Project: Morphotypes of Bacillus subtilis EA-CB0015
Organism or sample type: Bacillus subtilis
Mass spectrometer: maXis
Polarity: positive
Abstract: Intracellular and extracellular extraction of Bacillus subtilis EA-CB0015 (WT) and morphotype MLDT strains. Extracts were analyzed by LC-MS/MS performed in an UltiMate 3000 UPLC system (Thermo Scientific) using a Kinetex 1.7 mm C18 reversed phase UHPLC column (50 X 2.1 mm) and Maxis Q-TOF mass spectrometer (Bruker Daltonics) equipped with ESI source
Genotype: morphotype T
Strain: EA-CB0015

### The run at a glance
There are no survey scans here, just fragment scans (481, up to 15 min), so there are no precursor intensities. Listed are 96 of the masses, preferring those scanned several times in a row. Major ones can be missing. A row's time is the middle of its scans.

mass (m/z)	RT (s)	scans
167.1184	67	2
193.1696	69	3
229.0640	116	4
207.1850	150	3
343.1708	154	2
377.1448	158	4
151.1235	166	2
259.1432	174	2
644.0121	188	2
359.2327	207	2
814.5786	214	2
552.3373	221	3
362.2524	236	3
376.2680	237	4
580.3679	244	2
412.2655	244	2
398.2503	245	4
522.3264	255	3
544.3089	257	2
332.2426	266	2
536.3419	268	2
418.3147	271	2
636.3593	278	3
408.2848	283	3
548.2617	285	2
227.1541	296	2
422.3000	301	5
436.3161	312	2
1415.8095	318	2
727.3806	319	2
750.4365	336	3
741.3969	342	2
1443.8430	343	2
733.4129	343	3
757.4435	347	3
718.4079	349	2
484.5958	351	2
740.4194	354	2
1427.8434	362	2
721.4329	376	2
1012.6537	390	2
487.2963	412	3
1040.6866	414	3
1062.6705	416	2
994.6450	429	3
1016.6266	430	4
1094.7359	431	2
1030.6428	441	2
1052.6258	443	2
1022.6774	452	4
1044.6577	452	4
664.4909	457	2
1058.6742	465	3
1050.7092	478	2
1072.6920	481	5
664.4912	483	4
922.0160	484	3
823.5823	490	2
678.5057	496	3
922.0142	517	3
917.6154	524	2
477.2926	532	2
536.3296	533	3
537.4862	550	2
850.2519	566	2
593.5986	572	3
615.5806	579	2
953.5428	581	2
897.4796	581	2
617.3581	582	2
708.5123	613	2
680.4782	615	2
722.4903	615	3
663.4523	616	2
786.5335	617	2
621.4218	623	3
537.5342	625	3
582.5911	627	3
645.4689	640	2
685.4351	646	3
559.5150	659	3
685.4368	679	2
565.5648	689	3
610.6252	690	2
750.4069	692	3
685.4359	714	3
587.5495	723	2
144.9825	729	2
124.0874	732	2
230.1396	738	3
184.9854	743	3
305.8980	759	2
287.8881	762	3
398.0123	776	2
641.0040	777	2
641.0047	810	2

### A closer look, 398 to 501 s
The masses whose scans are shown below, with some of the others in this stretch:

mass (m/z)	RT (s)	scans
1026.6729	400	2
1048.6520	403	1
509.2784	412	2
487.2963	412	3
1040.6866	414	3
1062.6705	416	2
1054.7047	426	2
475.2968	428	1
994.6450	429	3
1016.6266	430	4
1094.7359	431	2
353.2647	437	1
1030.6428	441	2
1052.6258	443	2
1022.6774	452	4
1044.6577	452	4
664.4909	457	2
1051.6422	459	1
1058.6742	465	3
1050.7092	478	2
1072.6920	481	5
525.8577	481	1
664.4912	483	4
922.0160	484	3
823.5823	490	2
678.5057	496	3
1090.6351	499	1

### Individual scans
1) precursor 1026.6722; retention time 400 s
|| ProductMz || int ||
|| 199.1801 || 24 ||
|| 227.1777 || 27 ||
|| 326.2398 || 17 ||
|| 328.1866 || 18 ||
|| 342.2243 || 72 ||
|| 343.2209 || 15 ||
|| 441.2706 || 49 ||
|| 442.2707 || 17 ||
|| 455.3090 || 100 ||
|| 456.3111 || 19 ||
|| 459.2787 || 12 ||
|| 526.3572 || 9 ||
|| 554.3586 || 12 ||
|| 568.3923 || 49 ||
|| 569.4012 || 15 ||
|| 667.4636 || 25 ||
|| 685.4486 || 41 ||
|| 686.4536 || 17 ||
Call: Tentatively CC(C)CCCCCCCC(O)CC(=O)NC(CCC(=O)O)C(=O)NC(CC(C)C)C(=O)NC(CC(C)C)C(=O)NC(C(=O)NC(CC(=O)O)C(=O)NC(CC(C)C)C(=O)NC(CC(C)C)C(=O)O)C(C)C or a related isomer (C51H91N7O14, [M+H]+). Class: Carboxylic acids and derivatives.
Assigned peaks: m/z 199.1801 C11H23N2O+; m/z 227.1777 C12H23N2O2+; m/z 326.2398 C12H32N5O5+
Possible structures for C51H91N7O14 [M+H]+ (probability): CC(C)CCCCCCCC(O)CC(=O)NC(CCC(=O)O)C(=O)NC(CC(C)C)C(=O)NC(CC(C)C)C(=O)NC(C(=O)NC(CC(=O)O)C(=O)NC(CC(C)C)C(=O)NC(CC(C)C)C(=O)O)C(C)C: 31%; not listed: 69%

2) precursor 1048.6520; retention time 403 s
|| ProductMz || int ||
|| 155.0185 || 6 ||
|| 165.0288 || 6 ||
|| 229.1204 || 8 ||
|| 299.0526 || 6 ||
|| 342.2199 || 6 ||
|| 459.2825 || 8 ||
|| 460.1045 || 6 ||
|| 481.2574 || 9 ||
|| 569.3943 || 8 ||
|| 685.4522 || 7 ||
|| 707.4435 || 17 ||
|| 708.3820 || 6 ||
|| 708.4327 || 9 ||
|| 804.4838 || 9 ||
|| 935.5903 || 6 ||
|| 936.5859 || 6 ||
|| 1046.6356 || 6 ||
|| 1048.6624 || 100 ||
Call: Elutes with scan 1, and together they fit one molecule, C51H91N7O14, as [M+H]+ there and [M+Na]+ here. Tentatively CC(C)CCCCCCCC(O)CC(=O)NC(CCC(=O)O)C(=O)NC(CC(C)C)C(=O)NC(CC(C)C)C(=O)NC(C(=O)NC(CC(=O)O)C(=O)NC(CC(C)C)C(=O)NC(CC(C)C)C(=O)O)C(C)C or a related isomer (C51H91N7O14, [M+Na]+). Class: Carboxylic acids and derivatives. Another ion of the same compound would help confirm this.

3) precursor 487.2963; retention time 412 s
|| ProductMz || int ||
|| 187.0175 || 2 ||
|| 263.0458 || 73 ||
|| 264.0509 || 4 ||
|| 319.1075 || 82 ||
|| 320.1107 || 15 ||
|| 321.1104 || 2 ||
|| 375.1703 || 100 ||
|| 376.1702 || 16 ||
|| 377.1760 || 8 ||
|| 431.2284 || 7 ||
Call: [M+H]+ of C29H43O4P; best candidate, uncertain: CC(C)(C)c1cc2c(c(C(C)(C)C)c1)OP(=O)(O)Oc1c(cc(C(C)(C)C)cc1C(C)(C)C)C2. Class: Organic phosphoric acids and derivatives.
Assigned peaks: m/z 263.0458 C13H12O4P+; m/z 319.1075 C17H20O4P+; m/z 375.1703 C21H28O4P+
Possible structures for C29H43O4P [M+H]+ (probability): CC(C)(C)c1cc2c(c(C(C)(C)C)c1)OP(=O)(O)Oc1c(cc(C(C)(C)C)cc1C(C)(C)C)C2: 53%; CC(C)(C)c1ccc2c(C(C)(C)C)c1Cc1c(C(C)(C)C)ccc(c1C(C)(C)C)OP(=O)(O)O2: 4%; COP1(=O)Oc2c(cc(C(C)(C)C)cc2C(C)(C)C)-c2cc(C(C)(C)C)cc(C(C)(C)C)c2O1: 4%; CC(C)(C)c1cc2c(c(C(C)(C)C)c1)Cc1c(cc(C(C)(C)C)cc1C(C)(C)C)OP(=O)(O)O2: 4%; not listed: 35%

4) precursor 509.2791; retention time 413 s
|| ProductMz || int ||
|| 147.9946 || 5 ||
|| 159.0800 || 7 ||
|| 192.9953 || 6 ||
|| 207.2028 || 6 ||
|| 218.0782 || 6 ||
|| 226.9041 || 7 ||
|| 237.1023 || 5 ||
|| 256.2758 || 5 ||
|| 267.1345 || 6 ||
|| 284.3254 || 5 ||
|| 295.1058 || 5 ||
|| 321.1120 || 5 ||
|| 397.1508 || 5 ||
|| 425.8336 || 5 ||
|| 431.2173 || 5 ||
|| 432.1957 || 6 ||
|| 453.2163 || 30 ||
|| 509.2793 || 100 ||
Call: Comes out with scan 3, and the two masses fit one molecule, C29H43O4P, as [M+H]+ there and [M+Na]+ here. That would make the ion C29H43NaO4P+.

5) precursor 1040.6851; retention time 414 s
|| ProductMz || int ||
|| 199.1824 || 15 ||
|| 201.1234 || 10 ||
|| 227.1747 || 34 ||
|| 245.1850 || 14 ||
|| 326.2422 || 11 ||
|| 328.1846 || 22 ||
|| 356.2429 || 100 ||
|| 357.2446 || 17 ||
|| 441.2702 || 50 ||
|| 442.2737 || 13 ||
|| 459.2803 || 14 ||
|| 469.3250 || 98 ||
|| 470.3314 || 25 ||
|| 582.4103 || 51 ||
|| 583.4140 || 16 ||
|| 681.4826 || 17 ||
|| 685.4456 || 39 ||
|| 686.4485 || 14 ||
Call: Tentatively CC(C)CCCCCCCCC(O)CC(=O)NC(CCC(=O)O)C(=O)NC(CC(C)C)C(=O)NC(CC(C)C)C(=O)NC(C(=O)NC(CC(=O)O)C(=O)NC(CC(C)C)C(=O)NC(CC(C)C)C(=O)O)C(C)C or a related isomer (C52H93N7O14, [M+H]+). Class: Carboxylic acids and derivatives.
Assigned peaks: m/z 199.1824 C11H23N2O+; m/z 201.1234 C9H17N2O3+
Possible structures for C52H93N7O14 [M+H]+ (probability): CC(C)CCCCCCCCC(O)CC(=O)NC(CCC(=O)O)C(=O)NC(CC(C)C)C(=O)NC(CC(C)C)C(=O)NC(C(=O)NC(CC(=O)O)C(=O)NC(CC(C)C)C(=O)NC(CC(C)C)C(=O)O)C(C)C: 10%; Gageostatin A, CCC(C)CCCCCCCC(O)CC(=O)NC(CCC(=O)O)C(=O)NC(CC(C)C)C(=O)NC(CC(C)C)C(=O)NC(C(=O)NC(CC(=O)O)C(=O)NC(CC(C)C)C(=O)NC(CC(C)C)C(=O)O)C(C)C: 8%; CCCCCCCCCCCC(O)CC(=O)NC(CCC(=O)O)C(=O)NC(CC(C)C)C(=O)NC(CC(C)C)C(=O)NC(C(=O)NC(CC(=O)O)C(=O)NC(CC(C)C)C(=O)NC(CC(C)C)C(=O)O)C(C)C: 7%; not listed: 75%

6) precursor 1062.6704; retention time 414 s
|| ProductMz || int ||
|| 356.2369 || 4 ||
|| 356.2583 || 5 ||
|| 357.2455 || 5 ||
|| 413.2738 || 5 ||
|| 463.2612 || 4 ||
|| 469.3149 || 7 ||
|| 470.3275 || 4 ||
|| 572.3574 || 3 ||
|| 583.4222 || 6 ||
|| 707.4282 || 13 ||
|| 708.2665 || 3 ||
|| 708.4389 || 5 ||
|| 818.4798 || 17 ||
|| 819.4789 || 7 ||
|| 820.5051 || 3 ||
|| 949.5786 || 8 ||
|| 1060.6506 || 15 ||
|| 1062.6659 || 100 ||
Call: Comes out with scan 5, and the two masses fit one molecule, C52H93N7O14, as [M+H]+ there and [M+Na]+ here. So this ion is probably C52H93N7NaO14+.
Assigned peaks: m/z 708.2665 C29H43N5NaO14+; m/z 1062.6659 C52H93N7NaO14+ (precursor)

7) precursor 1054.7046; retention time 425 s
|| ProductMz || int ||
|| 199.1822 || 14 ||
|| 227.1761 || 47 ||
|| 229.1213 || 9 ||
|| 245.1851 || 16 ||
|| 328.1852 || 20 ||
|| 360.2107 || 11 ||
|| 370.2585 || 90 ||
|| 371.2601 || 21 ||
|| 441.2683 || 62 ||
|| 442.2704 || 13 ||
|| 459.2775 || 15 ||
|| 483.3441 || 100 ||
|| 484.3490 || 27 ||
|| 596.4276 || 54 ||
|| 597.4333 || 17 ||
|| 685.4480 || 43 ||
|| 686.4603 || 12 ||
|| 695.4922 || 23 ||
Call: C53H96N7O14+; most likely C53H95N7O14 as [M+H]+. No structure assigned. Class: Carboxylic acids and derivatives.
Assigned peaks: m/z 199.1822 C11H23N2O+; m/z 227.1761 C12H23N2O2+
Possible structures for C53H95N7O14 [M+H]+ (probability): Gageostatin B, CCC(C)CC(C)CCCCCC(O)CC(=O)NC(CCC(=O)O)C(=O)NC(CC(C)C)C(=O)NC(CC(C)C)C(=O)NC(C(=O)NC(CC(=O)O)C(=O)NC(CC(C)C)C(=O)NC(CC(C)C)C(=O)O)C(C)C: 10%; CCC(C)CCCCCCCCC(O)CC(=O)NC(CCC(=O)O)C(=O)NC(CC(C)C)C(=O)NC(CC(C)C)C(=O)NC(C(=O)NC(CC(=O)O)C(=O)NC(CC(C)C)C(=O)NC(CC(C)C)C(=O)O)C(C)C: 9%; CC(C)CCCCCCCCCC(O)CC(=O)NC(CCC(=O)O)C(=O)NC(CC(C)C)C(=O)NC(CC(C)C)C(=O)NC(C(=O)NC(CC(=O)O)C(=O)NC(CC(C)C)C(=O)NC(CC(C)C)C(=O)O)C(C)C: 8%; not listed: 73%

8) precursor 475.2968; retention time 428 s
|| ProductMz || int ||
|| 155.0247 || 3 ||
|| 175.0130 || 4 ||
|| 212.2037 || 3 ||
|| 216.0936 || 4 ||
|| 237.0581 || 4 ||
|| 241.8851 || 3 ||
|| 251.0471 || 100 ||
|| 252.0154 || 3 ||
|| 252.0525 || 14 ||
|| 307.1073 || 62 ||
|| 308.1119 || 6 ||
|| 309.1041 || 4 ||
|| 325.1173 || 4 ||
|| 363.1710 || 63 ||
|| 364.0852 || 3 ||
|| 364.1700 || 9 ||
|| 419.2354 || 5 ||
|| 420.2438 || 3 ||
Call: C28H44O4P+; most likely C28H43O4P as [M+H]+. No structure assigned. Class: Organic phosphoric acids and derivatives.
Assigned peaks: m/z 251.0471 C12H12O4P+; m/z 363.1710 C20H28O4P+; m/z 419.2354 C24H36O4P+ (C4H8 lost)

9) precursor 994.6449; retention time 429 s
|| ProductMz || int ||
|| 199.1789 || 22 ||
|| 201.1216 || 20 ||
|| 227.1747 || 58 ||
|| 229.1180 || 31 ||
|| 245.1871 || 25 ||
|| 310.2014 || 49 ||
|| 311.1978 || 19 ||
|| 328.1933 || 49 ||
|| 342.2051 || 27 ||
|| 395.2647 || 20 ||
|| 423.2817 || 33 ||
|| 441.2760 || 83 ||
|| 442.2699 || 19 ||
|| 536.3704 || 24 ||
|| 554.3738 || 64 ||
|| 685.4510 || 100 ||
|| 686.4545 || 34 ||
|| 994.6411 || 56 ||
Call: Tentatively Lipopeptide NO, CC(C)CCCCCCC1CC(=O)NC(CCC(=O)O)C(=O)NC(CC(C)C)C(=O)NC(CC(C)C)C(=O)NC(C(C)C)C(=O)NC(CC(=O)O)C(=O)NC(CC(C)C)C(=O)NC(CC(C)C)C(=O)O1 or a related isomer (C50H87N7O13, [M+H]+). Class: Peptidomimetics.
Assigned peaks: m/z 229.1180 C10H17N2O4+; m/z 245.1871 C12H25N2O3+; m/z 994.6411 C50H88N7O13+ (precursor)
Possible structures for C50H87N7O13 [M+H]+ (probability): Lipopeptide NO, CC(C)CCCCCCC1CC(=O)NC(CCC(=O)O)C(=O)NC(CC(C)C)C(=O)NC(CC(C)C)C(=O)NC(C(C)C)C(=O)NC(CC(=O)O)C(=O)NC(CC(C)C)C(=O)NC(CC(C)C)C(=O)O1: 7%; CCCCCCCCCC1CC(=O)NC(CCC(=O)O)C(=O)NC(CC(C)C)C(=O)NC(CC(C)C)C(=O)NC(C(C)C)C(=O)NC(CC(=O)O)C(=O)NC(CC(C)C)C(=O)NC(CC(C)C)C(=O)O1: 3%; not listed: 90%

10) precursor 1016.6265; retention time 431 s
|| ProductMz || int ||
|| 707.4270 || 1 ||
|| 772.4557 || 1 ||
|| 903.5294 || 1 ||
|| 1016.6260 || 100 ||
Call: Appears at about the same time as scan 9, and the two masses fit one molecule, C50H87N7O13, as [M+H]+ there and [M+Na]+ here. Tentatively Lipopeptide NO, CC(C)CCCCCCC1CC(=O)NC(CCC(=O)O)C(=O)NC(CC(C)C)C(=O)NC(CC(C)C)C(=O)NC(C(C)C)C(=O)NC(CC(=O)O)C(=O)NC(CC(C)C)C(=O)NC(CC(C)C)C(=O)O1 or a related isomer (C50H87N7O13, [M+Na]+). Class: Peptidomimetics. Another ion of the same compound would help confirm this.

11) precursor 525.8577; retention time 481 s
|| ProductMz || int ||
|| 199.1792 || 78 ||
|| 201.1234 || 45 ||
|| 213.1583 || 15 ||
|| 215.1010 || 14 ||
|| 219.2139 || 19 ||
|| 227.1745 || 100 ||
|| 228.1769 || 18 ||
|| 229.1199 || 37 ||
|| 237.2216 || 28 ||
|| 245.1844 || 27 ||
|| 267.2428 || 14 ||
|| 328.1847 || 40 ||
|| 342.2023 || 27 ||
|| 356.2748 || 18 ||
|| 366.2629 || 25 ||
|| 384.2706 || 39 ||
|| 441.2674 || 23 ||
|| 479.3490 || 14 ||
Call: Formula: undetermined. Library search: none.

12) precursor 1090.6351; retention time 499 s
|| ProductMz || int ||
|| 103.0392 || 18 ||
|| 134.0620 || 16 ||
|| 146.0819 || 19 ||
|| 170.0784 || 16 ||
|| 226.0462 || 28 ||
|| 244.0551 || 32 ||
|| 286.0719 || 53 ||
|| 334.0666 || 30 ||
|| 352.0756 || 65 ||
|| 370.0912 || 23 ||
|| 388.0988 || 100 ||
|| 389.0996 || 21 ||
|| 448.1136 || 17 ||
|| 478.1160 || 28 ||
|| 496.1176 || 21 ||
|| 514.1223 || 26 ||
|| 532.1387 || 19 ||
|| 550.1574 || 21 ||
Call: Low-mass fragments fit 146.0819 C6H12NO3+, 103.0392 C4H7O3+. Formula: undetermined. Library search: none.

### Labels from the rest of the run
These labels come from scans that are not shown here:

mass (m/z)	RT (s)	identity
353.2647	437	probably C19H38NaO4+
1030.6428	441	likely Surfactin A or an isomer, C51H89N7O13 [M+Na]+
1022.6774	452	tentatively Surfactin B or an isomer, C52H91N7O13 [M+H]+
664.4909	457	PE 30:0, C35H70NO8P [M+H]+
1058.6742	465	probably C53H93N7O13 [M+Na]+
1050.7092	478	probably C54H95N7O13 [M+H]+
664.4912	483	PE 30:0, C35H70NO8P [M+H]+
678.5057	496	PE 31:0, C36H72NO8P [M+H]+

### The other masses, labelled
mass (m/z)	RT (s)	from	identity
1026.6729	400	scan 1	tentatively CC(C)CCCCCCCC(O)CC(=O)NC(CCC(=O)O)C(=O)NC(CC(C)C)C(=O)NC(CC(C)C)C(=O)NC(C(=O)NC(CC(=O)O)C(=O)NC(CC(C)C)C(=O)NC(CC(C)C)C(=O)O)C(C)C or an isomer, C51H91N7O14 [M+H]+
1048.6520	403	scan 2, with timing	probably [M+Na]+ of the molecule that gives 1026.6729 (C51H91N7O14)
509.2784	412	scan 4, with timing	probably [M+Na]+ of the molecule that gives 487.2963 (C29H43O4P), usually a lab contaminant
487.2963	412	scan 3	tentatively CC(C)(C)c1cc2c(c(C(C)(C)C)c1)OP(=O)(O)Oc1c(cc(C(C)(C)C)cc1C(C)(C)C)C2, C29H43O4P [M+H]+, usually a lab contaminant
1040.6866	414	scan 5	tentatively CC(C)CCCCCCCCC(O)CC(=O)NC(CCC(=O)O)C(=O)NC(CC(C)C)C(=O)NC(CC(C)C)C(=O)NC(C(=O)NC(CC(=O)O)C(=O)NC(CC(C)C)C(=O)NC(CC(C)C)C(=O)O)C(C)C or an isomer, C52H93N7O14 [M+H]+
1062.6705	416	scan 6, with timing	probably [M+Na]+ of the molecule that gives 1040.6866 (C52H93N7O14)
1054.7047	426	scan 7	probably C53H95N7O14 [M+H]+
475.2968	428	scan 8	probably C28H43O4P [M+H]+
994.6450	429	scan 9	tentatively Lipopeptide NO or an isomer, C50H87N7O13 [M+H]+
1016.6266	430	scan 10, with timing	probably [M+Na]+ of the molecule that gives 994.6450 (tentatively Lipopeptide NO or an isomer)
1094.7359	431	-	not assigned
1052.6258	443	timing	probably [M+2Na-H]+ of the molecule that gives 1030.6428 (likely Surfactin A or an isomer)
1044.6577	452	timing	probably [M+Na]+ of the molecule that gives 1022.6774 (tentatively Surfactin B or an isomer)
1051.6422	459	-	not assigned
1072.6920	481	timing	probably [M+Na]+ of the molecule that gives 1050.7092 (C54H95N7O13)
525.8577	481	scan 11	not assigned
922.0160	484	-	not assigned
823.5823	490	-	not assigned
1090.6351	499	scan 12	not assigned

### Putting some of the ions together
- At 400 s, 2 masses probably come from one molecule, tentatively CC(C)CCCCCCCC(O)CC(=O)NC(CCC(=O)O)C(=O)NC(CC(C)C)C(=O)NC(CC(C)C)C(=O)NC(C(=O)NC(CC(=O)O)C(=O)NC(CC(C)C)C(=O)NC(CC(C)C)C(=O)O)C(C)C or an isomer (C51H91N7O14): 1026.6729 [M+H]+ and 1048.6520 [M+Na]+.
- At 412 s, 2 masses probably come from one molecule, tentatively CC(C)(C)c1cc2c(c(C(C)(C)C)c1)OP(=O)(O)Oc1c(cc(C(C)(C)C)cc1C(C)(C)C)C2 (C29H43O4P), usually a lab contaminant: 487.2963 [M+H]+ and 509.2784 [M+Na]+.
- At 414 s, 2 masses probably come from one molecule, tentatively CC(C)CCCCCCCCC(O)CC(=O)NC(CCC(=O)O)C(=O)NC(CC(C)C)C(=O)NC(CC(C)C)C(=O)NC(C(=O)NC(CC(=O)O)C(=O)NC(CC(C)C)C(=O)NC(CC(C)C)C(=O)O)C(C)C or an isomer (C52H93N7O14): 1040.6866 [M+H]+ and 1062.6705 [M+Na]+.
- At 429 s, 2 masses probably come from one molecule, tentatively Lipopeptide NO or an isomer (C50H87N7O13): 994.6450 [M+H]+ and 1016.6266 [M+Na]+.
- At 441 s, 2 masses probably come from one molecule, likely Surfactin A or an isomer (C51H89N7O13): 1030.6428 [M+Na]+ and 1052.6258 [M+2Na-H]+.
- At 452 s, 2 masses probably come from one molecule, tentatively Surfactin B or an isomer (C52H91N7O13): 1022.6774 [M+H]+ and 1044.6577 [M+Na]+.
- At 478 s, 2 masses probably come from one molecule, C54H95N7O13: 1050.7092 [M+H]+ and 1072.6920 [M+Na]+.